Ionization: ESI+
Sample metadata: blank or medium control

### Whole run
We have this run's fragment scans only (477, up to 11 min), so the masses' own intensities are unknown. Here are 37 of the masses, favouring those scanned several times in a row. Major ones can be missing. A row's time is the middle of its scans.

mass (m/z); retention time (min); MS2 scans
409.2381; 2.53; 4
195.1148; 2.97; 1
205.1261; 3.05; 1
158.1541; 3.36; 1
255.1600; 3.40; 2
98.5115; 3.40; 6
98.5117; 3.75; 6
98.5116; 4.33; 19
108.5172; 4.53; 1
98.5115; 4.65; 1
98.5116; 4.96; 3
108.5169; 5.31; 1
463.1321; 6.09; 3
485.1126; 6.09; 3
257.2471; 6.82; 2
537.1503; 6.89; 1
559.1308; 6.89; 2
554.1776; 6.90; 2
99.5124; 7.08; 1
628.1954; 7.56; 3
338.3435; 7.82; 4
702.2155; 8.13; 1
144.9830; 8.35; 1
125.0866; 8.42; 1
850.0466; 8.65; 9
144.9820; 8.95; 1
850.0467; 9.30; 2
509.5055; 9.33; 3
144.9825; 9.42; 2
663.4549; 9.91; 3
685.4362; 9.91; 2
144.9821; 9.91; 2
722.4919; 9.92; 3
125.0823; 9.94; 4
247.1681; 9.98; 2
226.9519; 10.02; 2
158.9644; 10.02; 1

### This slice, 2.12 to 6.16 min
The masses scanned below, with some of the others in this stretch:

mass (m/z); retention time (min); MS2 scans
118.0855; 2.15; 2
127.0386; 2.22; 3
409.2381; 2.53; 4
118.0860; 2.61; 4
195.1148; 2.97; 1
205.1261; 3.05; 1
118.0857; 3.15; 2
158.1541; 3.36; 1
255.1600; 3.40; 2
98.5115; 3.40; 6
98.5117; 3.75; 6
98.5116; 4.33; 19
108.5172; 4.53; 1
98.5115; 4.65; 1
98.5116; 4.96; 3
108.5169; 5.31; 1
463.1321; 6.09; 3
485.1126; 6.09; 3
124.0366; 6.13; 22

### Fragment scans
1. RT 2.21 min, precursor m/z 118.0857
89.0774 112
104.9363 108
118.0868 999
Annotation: Tentative composition C5H12NO2+. This scan alone may not settle the call.

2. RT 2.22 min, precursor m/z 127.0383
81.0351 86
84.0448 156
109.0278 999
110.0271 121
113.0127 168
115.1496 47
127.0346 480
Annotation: Ion formula C6H7O3+; adduct and structure open. Estimated probability 0.97.
Assigned peaks: m/z 109.0278 C6H5O2+

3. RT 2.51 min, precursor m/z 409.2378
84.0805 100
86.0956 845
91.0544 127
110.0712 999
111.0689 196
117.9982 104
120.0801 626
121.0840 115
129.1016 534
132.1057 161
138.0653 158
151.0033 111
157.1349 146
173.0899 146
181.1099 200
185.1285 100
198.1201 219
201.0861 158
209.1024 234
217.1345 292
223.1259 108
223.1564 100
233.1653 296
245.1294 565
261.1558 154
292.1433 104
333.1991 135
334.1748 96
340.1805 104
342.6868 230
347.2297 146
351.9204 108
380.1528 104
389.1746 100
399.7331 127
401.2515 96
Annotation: Small ions: 120.0801 C8H10N+, 91.0544 C7H7+, 86.0956 C5H12N+, 84.0805 C5H10N+. Commonly read as 120.0801 (phenylalanine immonium), 86.0956 (leucine or isoleucine immonium), though other structures fit. Formula: undetermined. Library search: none.

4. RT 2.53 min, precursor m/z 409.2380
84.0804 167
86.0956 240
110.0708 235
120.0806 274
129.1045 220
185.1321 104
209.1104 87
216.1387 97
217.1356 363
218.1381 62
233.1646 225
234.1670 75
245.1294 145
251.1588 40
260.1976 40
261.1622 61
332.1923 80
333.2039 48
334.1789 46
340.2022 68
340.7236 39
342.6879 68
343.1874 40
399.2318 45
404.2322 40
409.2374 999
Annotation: Small ions: 120.0806 C8H10N+, 86.0956 C5H12N+, 84.0804 C5H10N+. Commonly read as 120.0806 (phenylalanine immonium), 86.0956 (leucine or isoleucine immonium), 84.0804 (lysine or pipecolate immonium), though other structures fit. Formula: undetermined. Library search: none.

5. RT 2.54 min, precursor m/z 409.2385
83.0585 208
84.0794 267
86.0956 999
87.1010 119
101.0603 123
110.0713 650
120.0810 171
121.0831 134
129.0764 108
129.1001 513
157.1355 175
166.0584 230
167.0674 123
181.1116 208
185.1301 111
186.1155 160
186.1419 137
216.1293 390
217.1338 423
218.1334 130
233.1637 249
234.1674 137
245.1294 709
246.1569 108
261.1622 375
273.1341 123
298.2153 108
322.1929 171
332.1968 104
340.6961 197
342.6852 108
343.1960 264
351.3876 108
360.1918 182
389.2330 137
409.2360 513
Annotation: Neutral losses: HF to 389.2330. Small ions: 120.0810 C8H10N+, 101.0603 C5H9O2+, 86.0956 C5H12N+. Commonly read as 120.0810 (phenylalanine immonium), 86.0956 (leucine or isoleucine immonium), though other structures fit. Formula: undetermined. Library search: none.

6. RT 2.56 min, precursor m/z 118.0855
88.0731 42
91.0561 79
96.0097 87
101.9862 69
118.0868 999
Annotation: Tentative composition C5H12NO2+. This scan alone may not settle the call.

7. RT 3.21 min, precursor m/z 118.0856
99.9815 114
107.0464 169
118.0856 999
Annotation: Tentative composition C5H12NO2+. This scan alone may not settle the call.

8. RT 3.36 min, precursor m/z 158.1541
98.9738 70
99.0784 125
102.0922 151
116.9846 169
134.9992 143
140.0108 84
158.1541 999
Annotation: C9H20NO+; most likely C9H19NO as [M+H]+. No structure assigned.

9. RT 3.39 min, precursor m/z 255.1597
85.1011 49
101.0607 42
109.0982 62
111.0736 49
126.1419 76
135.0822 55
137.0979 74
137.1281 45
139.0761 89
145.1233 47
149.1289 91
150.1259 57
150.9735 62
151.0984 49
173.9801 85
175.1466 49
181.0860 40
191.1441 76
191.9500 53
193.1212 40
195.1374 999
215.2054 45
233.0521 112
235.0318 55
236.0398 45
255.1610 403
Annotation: C14H23O4+; most likely C14H22O4 as [M+H]+. No structure assigned. This scan alone may not settle the call. Estimated probability 0.85.
Assigned peaks: m/z 85.1011 C6H13+; m/z 101.0607 C5H9O2+; m/z 139.0761 C8H11O2+; m/z 145.1233 C8H17O2+; m/z 181.0860 C10H13O3+; m/z 191.1441 C13H19O+; m/z 193.1212 C12H17O2+; m/z 195.1374 C12H19O2+; m/z 255.1610 precursor

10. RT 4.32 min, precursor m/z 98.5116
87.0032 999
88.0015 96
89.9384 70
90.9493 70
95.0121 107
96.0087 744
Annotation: Formula: undetermined. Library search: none.

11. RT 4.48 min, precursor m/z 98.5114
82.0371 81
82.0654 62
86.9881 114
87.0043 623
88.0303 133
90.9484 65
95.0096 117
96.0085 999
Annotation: Formula: undetermined. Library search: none.

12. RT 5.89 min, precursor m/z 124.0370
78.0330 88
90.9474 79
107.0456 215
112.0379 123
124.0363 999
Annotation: Tentative composition C4H7NNaO2+.

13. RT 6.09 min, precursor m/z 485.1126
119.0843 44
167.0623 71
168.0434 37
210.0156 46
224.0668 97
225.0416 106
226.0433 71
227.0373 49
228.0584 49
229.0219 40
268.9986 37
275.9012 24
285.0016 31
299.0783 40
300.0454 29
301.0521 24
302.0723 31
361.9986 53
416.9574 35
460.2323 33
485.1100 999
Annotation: Tentative composition C23H21F3N2NaO3S+. Another ion of the same compound would help confirm this. Estimated probability 0.77.
Assigned peaks: m/z 119.0843 C9H11+; m/z 228.0584 C12H9F2NNa+; m/z 485.1100 precursor

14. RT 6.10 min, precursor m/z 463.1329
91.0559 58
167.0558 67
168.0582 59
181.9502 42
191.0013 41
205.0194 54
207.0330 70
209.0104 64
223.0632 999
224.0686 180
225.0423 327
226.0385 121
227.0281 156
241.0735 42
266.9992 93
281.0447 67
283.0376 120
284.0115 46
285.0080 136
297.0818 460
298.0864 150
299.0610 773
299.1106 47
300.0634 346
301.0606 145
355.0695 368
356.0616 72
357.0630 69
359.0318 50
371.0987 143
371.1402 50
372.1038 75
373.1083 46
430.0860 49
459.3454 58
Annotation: Reads as siloxane background ion. Estimated probability 0.76.

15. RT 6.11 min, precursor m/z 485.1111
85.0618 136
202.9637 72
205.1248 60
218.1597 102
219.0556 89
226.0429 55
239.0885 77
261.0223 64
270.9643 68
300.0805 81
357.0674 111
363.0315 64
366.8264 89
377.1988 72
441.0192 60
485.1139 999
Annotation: Tentative composition C23H21F3N2NaO3S+. Another ion of the same compound would help confirm this. Estimated probability 0.78.
Assigned peaks: m/z 226.0429 C12H7F2NNa+; m/z 485.1139 precursor

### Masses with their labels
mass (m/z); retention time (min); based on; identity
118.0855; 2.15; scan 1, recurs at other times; tentatively C5H12NO2+ (perhaps background, or a peak's tail)
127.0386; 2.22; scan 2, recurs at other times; C6H7O3+ (perhaps background, or a peak's tail)
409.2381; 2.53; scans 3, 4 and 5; not assigned
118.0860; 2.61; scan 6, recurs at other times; tentatively C5H12NO2+ (perhaps background, or a peak's tail)
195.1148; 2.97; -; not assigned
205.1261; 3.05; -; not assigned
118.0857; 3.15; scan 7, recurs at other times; tentatively C5H12NO2+ (perhaps background, or a peak's tail)
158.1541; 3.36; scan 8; probably C9H19NO [M+H]+
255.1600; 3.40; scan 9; probably C14H22O4 [M+H]+
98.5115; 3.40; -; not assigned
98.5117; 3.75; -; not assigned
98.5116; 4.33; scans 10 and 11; not assigned
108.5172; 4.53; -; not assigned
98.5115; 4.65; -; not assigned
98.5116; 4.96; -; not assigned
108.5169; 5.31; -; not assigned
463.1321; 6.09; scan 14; probably a siloxane background ion
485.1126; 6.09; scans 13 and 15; tentatively C23H21F3N2NaO3S+
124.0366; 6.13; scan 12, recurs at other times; tentatively C4H7NNaO2+ (perhaps background, or a peak's tail)